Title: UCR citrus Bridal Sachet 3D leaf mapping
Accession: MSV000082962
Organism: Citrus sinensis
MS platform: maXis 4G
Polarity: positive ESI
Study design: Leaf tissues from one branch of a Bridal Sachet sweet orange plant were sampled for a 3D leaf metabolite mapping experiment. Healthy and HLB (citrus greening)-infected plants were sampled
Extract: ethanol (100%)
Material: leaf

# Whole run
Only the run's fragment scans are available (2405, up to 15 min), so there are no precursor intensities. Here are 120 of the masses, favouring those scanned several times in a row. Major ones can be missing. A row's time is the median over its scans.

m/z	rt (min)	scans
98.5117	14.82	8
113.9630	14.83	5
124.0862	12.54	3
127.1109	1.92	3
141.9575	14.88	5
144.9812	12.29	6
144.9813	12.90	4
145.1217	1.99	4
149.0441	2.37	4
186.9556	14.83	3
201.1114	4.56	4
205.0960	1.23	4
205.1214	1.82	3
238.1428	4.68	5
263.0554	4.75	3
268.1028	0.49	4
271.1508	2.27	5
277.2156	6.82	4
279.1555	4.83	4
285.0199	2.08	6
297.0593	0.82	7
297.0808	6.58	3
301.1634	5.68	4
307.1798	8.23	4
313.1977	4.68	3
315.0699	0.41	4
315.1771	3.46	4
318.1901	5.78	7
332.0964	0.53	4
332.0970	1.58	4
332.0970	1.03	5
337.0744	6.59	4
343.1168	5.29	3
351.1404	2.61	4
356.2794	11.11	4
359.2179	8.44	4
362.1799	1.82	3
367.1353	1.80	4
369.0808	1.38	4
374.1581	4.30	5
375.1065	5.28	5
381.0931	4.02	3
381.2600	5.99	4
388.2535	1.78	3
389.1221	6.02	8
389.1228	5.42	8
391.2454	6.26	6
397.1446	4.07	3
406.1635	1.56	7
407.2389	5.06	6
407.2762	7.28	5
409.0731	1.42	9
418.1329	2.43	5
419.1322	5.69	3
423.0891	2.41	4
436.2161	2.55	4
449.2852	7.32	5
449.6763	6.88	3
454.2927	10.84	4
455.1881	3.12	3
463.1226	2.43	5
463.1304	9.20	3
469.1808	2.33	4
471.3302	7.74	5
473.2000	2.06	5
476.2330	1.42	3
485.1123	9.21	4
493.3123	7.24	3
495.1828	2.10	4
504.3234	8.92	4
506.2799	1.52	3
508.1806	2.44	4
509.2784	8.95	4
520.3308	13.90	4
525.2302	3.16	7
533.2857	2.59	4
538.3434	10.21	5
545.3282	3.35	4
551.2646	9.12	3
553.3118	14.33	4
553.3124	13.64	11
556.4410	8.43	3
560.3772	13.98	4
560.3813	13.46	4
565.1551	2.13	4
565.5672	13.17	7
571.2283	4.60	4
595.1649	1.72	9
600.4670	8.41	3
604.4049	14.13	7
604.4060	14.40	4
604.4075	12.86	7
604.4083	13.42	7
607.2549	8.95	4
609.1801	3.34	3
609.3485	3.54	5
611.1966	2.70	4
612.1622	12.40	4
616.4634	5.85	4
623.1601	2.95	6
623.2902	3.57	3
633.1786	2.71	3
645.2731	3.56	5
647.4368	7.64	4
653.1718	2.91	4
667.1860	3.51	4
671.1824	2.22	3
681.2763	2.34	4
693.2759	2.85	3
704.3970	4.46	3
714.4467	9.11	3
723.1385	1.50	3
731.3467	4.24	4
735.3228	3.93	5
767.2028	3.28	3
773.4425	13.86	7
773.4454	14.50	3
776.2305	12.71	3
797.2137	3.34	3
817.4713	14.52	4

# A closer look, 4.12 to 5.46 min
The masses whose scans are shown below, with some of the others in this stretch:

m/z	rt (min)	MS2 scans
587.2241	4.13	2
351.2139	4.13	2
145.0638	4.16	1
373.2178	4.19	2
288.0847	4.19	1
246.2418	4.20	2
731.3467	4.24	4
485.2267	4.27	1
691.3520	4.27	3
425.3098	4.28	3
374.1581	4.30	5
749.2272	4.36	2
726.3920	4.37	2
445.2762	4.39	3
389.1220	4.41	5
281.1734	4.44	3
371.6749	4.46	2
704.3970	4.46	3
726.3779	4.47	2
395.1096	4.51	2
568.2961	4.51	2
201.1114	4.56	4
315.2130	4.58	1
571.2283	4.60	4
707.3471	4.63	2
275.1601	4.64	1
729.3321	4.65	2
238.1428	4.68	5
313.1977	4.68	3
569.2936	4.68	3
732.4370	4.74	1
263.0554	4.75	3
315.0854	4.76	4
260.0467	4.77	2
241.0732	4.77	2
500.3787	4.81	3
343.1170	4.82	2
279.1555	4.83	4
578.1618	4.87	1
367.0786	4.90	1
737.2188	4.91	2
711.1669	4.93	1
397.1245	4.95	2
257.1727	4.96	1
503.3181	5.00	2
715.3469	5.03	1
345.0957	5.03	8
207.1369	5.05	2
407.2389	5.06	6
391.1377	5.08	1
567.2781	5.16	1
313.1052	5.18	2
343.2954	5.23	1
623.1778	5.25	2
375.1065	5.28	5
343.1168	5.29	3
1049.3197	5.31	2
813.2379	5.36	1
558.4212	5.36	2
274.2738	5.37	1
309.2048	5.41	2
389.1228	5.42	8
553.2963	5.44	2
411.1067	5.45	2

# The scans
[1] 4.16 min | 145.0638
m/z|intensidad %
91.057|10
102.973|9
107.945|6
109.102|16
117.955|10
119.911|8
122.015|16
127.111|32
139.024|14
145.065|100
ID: Composition C10H9O+; not identified further. A better scan would help confirm this.

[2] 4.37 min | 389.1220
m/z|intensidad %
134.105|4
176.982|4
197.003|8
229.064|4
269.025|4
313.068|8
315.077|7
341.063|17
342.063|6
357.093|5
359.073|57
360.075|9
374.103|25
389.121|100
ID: Ion C20H21O8+, likely [M+H]+ of C20H20O8; structure open. Estimated probability 0.98. Likely class: Flavonoids.
Possible structures for C20H20O8 [M+H]+ (probability):
- 5-Demethylnobiletin, COc1ccc(-c2cc(=O)c3c(O)c(OC)c(OC)c(OC)c3o2)cc1OC (0.07)
- UNII-8YB4C23QVN, COc1ccc(-c2cc(=O)c3c(OC)c(OC)c(O)c(OC)c3o2)cc1OC (0.04)
- other (0.89)
Peaks:
- 389.121 C20H21O8+ precursor
- 359.073 C18H15O8+ (C2H6 lost)
- 357.093 C19H17O7+ (CH4O lost)
- 341.063 C18H13O7+
- 313.068 C17H13O6+ (C3H8O2 lost)
- 229.064 C17H9O+

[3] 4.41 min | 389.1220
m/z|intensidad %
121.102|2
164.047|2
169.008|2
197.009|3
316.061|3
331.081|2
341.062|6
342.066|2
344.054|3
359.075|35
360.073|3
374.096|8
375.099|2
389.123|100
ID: Tentative: 5-Demethylnobiletin (C20H20O8, [M+H]+), COc1ccc(-c2cc(=O)c3c(O)c(OC)c(OC)c(OC)c3o2)cc1OC, or a close isomer. Ambiguous: 3'-Demethylnobiletin (COc1ccc(-c2cc(=O)c3c(OC)c(OC)c(OC)c(OC)c3o2)cc1O) fits too.
Peaks:
- 389.123 C20H21O8+ precursor
- 359.075 C18H15O8+ (C2H6 lost)
- 341.062 C18H13O7+
- 331.081 C17H15O7+ (C3H6O lost)
- 197.009 C8H5O6+

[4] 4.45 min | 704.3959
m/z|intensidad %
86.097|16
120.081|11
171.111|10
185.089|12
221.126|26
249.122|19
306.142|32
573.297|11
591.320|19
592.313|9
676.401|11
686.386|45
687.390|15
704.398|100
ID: Ion C34H54N7O9+, likely [M+H]+ of C34H53N7O9; structure open. Estimated probability 0.86. Likely class: Carboxylic acids and derivatives.
Peaks:
- 704.398 C34H54N7O9+ precursor
- 686.386 C34H52N7O8+ (H2O lost)
- 676.401 C33H54N7O8+ (CO lost)
- 592.313 C32H42N5O6+
- 573.297 C28H41N6O7+
- 249.122 C13H17N2O3+
- 171.111 C8H15N2O2+
- 120.081 C8H10N+
- 86.097 C5H12N+

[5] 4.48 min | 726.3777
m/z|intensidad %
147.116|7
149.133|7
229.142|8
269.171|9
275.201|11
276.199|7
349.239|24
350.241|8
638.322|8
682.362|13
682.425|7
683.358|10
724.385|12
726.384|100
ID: Comes out with scan 4, and the two masses fit one molecule, C34H53N7O9, as [M+H]+ there and [M+Na]+ here. So this ion is probably C34H53N7NaO9+.
Peaks:
- 726.384 C34H53N7NaO9+ precursor
- 275.201 C18H27O2+
- 149.133 C11H17+
- 147.116 C11H15+

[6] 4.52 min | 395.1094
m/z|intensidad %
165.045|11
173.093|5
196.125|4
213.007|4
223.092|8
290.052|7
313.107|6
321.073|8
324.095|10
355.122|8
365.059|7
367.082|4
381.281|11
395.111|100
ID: Ion formula probably C20H20NaO7+. A better scan would help confirm this.

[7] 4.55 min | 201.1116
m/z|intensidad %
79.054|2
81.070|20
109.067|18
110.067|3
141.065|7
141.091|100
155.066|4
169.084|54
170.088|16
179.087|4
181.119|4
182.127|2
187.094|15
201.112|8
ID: Ion C10H17O4+, likely [M+H]+ of C10H16O4; structure open. Estimated probability 0.98.
Possible structures for C10H16O4 [M+H]+ (probability):
- dimethyl cyclohexanedicarboxylate, COC(=O)C1CCC(C(=O)OC)CC1 (0.21)
- dimethyl cyclohexane-1,1-dicarboxylate, COC(=O)C1(C(=O)OC)CCCCC1 (0.08)
- dimethyl (1R,2R)-cyclohexane-1,2-dicarboxylate, COC(=O)C1CCCCC1C(=O)OC (0.04)
- dimethyl 3-methylcyclopentane-1,1-dicarboxylate, COC(=O)C1(C(=O)OC)CCC(C)C1 (0.04)
- other (0.63)
Peaks:
- 201.112 C10H17O4+ precursor
- 187.094 C9H15O4+ (CH2 lost)
- 169.084 C9H13O3+ (CH4O lost)
- 141.091 C8H13O2+ (C2H4O2 lost)
- 81.070 C6H9+

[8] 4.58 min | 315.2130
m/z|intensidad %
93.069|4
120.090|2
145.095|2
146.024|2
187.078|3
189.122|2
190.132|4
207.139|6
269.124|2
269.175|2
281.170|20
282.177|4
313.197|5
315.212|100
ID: Composition C15H32NaO5+; not identified further. Another ion of the same compound would help confirm this.

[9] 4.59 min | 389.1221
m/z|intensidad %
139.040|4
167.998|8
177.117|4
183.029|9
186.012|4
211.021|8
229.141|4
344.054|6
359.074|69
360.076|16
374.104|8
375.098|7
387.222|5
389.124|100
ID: Ion C20H21O8+, likely [M+H]+ of C20H20O8; structure open. Estimated probability 0.97. Likely class: Flavonoids.
Peaks:
- 389.124 C20H21O8+ precursor
- 359.074 C18H15O8+ (C2H6 lost)
- 211.021 C9H7O6+
- 183.029 C8H7O5+

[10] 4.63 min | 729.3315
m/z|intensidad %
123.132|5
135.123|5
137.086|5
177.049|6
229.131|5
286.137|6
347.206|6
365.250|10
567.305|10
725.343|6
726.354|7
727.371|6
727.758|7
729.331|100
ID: Ion formula probably C33H54NaO16+. Another ion of the same compound would help confirm this.

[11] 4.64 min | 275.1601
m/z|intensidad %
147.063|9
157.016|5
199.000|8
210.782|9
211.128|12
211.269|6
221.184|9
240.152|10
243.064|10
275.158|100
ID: Composition C15H24NaO3+; not identified further. Another ion of the same compound would help confirm this.

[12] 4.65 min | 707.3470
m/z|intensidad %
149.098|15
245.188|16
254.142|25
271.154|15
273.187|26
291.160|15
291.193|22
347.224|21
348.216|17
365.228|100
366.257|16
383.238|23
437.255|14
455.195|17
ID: Ion formula probably C33H55O16+. A better scan would help confirm this. Estimated probability 0.69.
Peaks:
- 437.255 C24H37O7+
- 383.238 C21H35O6+
- 291.193 C18H27O3+
- 291.160 C17H23O4+
- 271.154 C14H23O5+
- 245.188 C17H25O+

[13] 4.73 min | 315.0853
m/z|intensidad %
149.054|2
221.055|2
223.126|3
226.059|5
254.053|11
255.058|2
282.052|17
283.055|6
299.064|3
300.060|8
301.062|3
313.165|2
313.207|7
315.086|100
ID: Ion C17H15O6+, likely [M+H]+ of C17H14O6; structure open.

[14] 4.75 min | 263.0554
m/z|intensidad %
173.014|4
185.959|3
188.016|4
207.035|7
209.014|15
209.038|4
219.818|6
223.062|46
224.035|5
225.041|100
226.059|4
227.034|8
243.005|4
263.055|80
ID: Reads as siloxane background ion. Estimated probability 0.95.

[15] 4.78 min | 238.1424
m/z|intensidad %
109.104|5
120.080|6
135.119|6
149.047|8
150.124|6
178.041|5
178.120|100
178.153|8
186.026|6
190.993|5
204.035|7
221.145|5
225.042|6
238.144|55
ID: Ion C13H20NO3+, likely [M+H]+ of C13H19NO3; structure open. A better scan would help confirm this. Estimated probability 0.79.
Peaks:
- 238.144 C13H20NO3+ precursor
- 178.120 C11H16NO+ (C2H4O2 lost)
- 120.080 C8H10N+

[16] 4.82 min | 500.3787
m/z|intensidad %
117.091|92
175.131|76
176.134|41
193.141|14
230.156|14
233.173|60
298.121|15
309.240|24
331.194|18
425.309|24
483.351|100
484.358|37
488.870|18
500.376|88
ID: [M+NH4]+ of C24H50O9, probably PPG (8), CC(O)COC(C)COC(C)COC(C)COC(C)COC(C)COC(C)COC(C)CO. Estimated probability 0.79.
Possible structures for C24H50O9 [M+NH4]+ (probability):
- PPG (8), CC(O)COC(C)COC(C)COC(C)COC(C)COC(C)COC(C)COC(C)CO (0.79)
- other (0.21)
Peaks:
- 500.376 C24H54NO9+ precursor
- 483.351 C24H51O9+ (NH3 lost)
- 425.309 C21H45O8+ (C3H9NO lost)
- 233.173 C12H25O4+
- 175.131 C9H19O3+
- 117.091 C6H13O2+

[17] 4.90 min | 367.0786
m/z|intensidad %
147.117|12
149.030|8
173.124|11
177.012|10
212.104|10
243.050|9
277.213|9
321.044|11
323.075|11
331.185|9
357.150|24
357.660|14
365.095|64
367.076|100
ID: Ion formula probably C18H16NaO7+. A better scan would help confirm this. Some main peaks are unassigned, so the spectrum may be mixed.

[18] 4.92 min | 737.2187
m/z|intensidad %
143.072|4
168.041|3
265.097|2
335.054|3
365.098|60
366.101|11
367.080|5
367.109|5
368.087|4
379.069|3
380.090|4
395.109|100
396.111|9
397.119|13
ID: Ion formula probably C32H42NaO18+. A better scan would help confirm this. Estimated probability 0.79.

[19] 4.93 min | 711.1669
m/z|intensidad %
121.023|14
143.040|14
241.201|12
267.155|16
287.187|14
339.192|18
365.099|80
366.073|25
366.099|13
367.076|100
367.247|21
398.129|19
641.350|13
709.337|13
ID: Ion formula probably C36H32NaO14+. A better scan would help confirm this. Estimated probability 0.81.

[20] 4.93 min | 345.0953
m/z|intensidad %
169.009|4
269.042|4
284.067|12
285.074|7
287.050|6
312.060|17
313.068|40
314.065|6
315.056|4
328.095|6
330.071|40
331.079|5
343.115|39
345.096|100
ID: [M+H]+ of C18H16O7; best candidate, uncertain: Eupatorin, COc1ccc(-c2cc(=O)c3c(O)c(OC)c(OC)cc3o2)cc1O. Estimated probability 0.58. Likely class: Flavonoids.
Possible structures for C18H16O7 [M+H]+ (probability):
- Eupatorin, COc1ccc(-c2cc(=O)c3c(O)c(OC)c(OC)cc3o2)cc1O (0.58)
- Cirsilineol, COc1cc(-c2cc(=O)c3c(O)c(OC)c(OC)cc3o2)ccc1O (0.09)
- other (0.33)
Peaks:
- 345.096 C18H17O7+ precursor
- 331.079 C17H15O7+ (CH2 lost)
- 313.068 C17H13O6+ (CH4O lost)
- 285.074 C16H13O5+ (C2H4O2 lost)
- 269.042 C15H9O5+ (C3H8O2 lost)

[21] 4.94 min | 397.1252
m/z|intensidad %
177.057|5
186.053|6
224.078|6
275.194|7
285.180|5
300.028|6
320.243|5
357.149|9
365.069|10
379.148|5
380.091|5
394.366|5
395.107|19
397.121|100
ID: Ion formula probably C20H22NaO7+. A better scan would help confirm this.

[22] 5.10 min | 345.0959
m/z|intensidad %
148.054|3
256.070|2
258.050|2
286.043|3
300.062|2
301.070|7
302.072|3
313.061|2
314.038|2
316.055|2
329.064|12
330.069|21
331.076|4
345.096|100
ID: Ion C18H17O7+, likely [M+H]+ of C18H16O7; structure open. Estimated probability 0.95.
Possible structures for C18H16O7 [M+H]+ (probability):
- COc1cc2oc(-c3ccc(O)c(O)c3)c(C)c(=O)c2c(O)c1OC (0.07)
- Cirsilineol, COc1cc(-c2cc(=O)c3c(O)c(OC)c(OC)cc3o2)ccc1O (0.06)
- Tambulin, COc1ccc(-c2oc3c(OC)c(OC)cc(O)c3c(=O)c2O)cc1 (0.04)
- COc1cc(O)c2c(=O)c(C)c(-c3ccc(O)c(O)c3)oc2c1OC (0.04)
- other (0.79)
Peaks:
- 345.096 C18H17O7+ precursor
- 329.064 C17H13O7+ (CH4 lost)
- 301.070 C16H13O6+ (C2H4O lost)

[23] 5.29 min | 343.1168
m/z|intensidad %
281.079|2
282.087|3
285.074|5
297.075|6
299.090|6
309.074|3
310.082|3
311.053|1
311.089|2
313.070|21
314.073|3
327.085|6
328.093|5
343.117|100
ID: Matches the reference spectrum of Scutellarein tetramethyl ether. Formula C19H18O6, ion [M+H]+, structure COc1ccc(-c2cc(=O)c3c(OC)c(OC)c(OC)cc3o2)cc1.
Peaks:
- 343.117 C19H19O6+ precursor
- 327.085 C18H15O6+ (CH4 lost)
- 313.070 C17H13O6+ (C2H6 lost)
- 311.089 C18H15O5+ (CH4O lost)
- 309.074 C18H13O5+
- 299.090 C17H15O5+ (C2H4O lost)
- 297.075 C17H13O5+ (C2H6O lost)
- 285.074 C16H13O5+ (C3H6O lost)
- 281.079 C17H13O4+ (C2H6O2 lost)

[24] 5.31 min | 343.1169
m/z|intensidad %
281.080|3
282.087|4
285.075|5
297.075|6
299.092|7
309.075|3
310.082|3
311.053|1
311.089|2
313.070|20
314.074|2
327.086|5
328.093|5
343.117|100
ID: Putatively Scutellarein tetramethyl ether (C19H18O6, [M+H]+): COc1c(OC)cc2oc(-c3ccc(OC)cc3)cc(=O)c2c1OC. (Flavonoids).
Peaks:
- 343.117 C19H19O6+ precursor
- 327.086 C18H15O6+ (CH4 lost)
- 313.070 C17H13O6+ (C2H6 lost)
- 311.089 C18H15O5+ (CH4O lost)
- 309.075 C18H13O5+
- 299.092 C17H15O5+ (C2H4O lost)
- 297.075 C17H13O5+ (C2H6O lost)
- 285.075 C16H13O5+ (C3H6O lost)
- 281.080 C17H13O4+ (C2H6O2 lost)

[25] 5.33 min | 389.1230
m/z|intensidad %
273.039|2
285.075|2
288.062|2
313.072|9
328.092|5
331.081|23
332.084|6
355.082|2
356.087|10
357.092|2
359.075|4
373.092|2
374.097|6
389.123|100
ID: Tentative: Artemetin (C20H20O8, [M+H]+), COc1ccc(-c2oc3cc(OC)c(OC)c(O)c3c(=O)c2OC)cc1OC, or a close isomer.
Peaks:
- 389.123 C20H21O8+ precursor
- 373.092 C19H17O8+ (CH4 lost)
- 359.075 C18H15O8+ (C2H6 lost)
- 355.082 C19H15O7+
- 331.081 C17H15O7+ (C3H6O lost)
- 313.072 C17H13O6+ (C3H8O2 lost)
- 285.075 C16H13O5+
- 273.039 C14H9O6+

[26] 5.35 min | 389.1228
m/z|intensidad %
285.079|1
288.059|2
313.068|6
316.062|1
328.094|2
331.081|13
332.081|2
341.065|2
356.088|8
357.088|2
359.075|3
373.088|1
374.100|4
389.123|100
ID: Formula C20H20O8, ion [M+H]+. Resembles Artemetin (c12c(O)c(OC)c(OC)cc1oc(-c1ccc(OC)c(OC)c1)c(OC)c2=O) but not peak for peak; possibly an isomer. (Flavonoids).
Peaks:
- 389.123 C20H21O8+ precursor
- 373.088 C19H17O8+ (CH4 lost)
- 359.075 C18H15O8+ (C2H6 lost)
- 341.065 C18H13O7+
- 331.081 C17H15O7+ (C3H6O lost)
- 313.068 C17H13O6+ (C3H8O2 lost)

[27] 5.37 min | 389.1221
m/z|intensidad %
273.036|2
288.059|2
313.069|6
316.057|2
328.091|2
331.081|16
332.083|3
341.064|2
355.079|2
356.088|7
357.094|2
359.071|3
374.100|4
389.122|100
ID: Composition C20H21O8+; not identified further. Estimated probability 1.00. Likely class: Flavonoids.
Peaks:
- 389.122 C20H21O8+ precursor
- 359.071 C18H15O8+ (C2H6 lost)
- 355.079 C19H15O7+
- 341.064 C18H13O7+
- 331.081 C17H15O7+ (C3H6O lost)
- 313.069 C17H13O6+ (C3H8O2 lost)
- 273.036 C14H9O6+

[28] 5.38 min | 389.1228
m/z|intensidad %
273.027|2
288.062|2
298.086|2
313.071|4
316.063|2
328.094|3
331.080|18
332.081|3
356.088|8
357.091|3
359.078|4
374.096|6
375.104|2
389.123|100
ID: [M+H]+ of C20H20O8: Artemetin, COc1ccc(-c2oc3cc(OC)c(OC)c(O)c3c(=O)c2OC)cc1OC, or an isomer much like it. Estimated probability 0.96. Likely class: Flavonoids.
Possible structures for C20H20O8 [M+H]+ (probability):
- Artemetin, COc1ccc(-c2oc3cc(OC)c(OC)c(O)c3c(=O)c2OC)cc1OC (0.21)
- other (0.79)
Peaks:
- 389.123 C20H21O8+ precursor
- 375.104 C19H19O8+ (CH2 lost)
- 359.078 C18H15O8+ (C2H6 lost)
- 331.080 C17H15O7+ (C3H6O lost)
- 313.071 C17H13O6+ (C3H8O2 lost)

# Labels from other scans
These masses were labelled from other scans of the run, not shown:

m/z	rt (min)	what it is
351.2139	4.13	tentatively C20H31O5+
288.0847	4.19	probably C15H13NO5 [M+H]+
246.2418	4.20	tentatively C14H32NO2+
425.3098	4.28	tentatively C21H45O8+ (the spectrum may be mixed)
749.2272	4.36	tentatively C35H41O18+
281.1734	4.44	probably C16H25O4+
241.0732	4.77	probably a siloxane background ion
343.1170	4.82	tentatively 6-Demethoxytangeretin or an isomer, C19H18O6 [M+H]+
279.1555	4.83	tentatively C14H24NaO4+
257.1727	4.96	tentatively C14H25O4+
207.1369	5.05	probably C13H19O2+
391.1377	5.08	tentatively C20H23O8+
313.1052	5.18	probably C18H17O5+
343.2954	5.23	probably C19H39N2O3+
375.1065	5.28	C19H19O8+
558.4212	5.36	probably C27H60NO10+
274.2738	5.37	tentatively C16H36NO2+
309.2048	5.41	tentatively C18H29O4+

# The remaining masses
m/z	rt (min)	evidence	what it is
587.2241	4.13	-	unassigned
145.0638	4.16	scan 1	probably C10H9O+
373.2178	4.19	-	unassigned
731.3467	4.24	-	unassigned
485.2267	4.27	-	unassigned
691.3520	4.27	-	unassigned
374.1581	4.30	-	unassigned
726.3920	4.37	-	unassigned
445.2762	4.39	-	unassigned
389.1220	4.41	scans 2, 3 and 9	tentatively 5-Demethylnobiletin or an isomer, C20H20O8 [M+H]+
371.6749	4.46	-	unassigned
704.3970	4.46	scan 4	probably C34H53N7O9 [M+H]+
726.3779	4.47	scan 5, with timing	probably [M+Na]+ of the molecule that gives 704.3970 (C34H53N7O9)
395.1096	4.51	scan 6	tentatively C20H20NaO7+
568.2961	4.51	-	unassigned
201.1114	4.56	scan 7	probably C10H16O4 [M+H]+
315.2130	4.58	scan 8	probably C15H32NaO5+
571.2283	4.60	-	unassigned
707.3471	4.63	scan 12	tentatively C33H55O16+
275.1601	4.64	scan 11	probably C15H24NaO3+
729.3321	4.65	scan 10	tentatively C33H54NaO16+
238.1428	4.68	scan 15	probably C13H19NO3 [M+H]+
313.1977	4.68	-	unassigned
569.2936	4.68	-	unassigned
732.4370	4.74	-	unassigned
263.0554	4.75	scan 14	probably a siloxane background ion
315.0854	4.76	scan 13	probably C17H14O6 [M+H]+
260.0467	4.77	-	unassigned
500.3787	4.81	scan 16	likely PPG (8), C24H50O9 [M+NH4]+, usually a lab contaminant
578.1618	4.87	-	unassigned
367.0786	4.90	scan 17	tentatively C18H16NaO7+ (the spectrum may be mixed)
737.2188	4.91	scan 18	tentatively C32H42NaO18+
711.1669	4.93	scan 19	tentatively C36H32NaO14+
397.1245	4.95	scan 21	tentatively C20H22NaO7+
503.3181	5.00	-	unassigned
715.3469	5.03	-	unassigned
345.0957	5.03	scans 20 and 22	tentatively Eupatorin, C18H16O7 [M+H]+
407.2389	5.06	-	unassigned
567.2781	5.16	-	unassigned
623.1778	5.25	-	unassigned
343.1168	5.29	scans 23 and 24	putatively Scutellarein tetramethyl ether, C19H18O6 [M+H]+
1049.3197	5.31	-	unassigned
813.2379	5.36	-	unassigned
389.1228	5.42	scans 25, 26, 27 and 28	Artemetin or an isomer, C20H20O8 [M+H]+
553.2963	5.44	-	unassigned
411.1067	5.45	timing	probably [M+Na]+ of the molecule that gives 389.1228 (Artemetin or an isomer)

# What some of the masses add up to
- At 4.46 min, 2 masses probably come from one molecule, C34H53N7O9: 704.3970 [M+H]+ and 726.3779 [M+Na]+.
- At 5.42 min, 2 masses probably come from one molecule, Artemetin or an isomer (C20H20O8): 389.1228 [M+H]+ and 411.1067 [M+Na]+.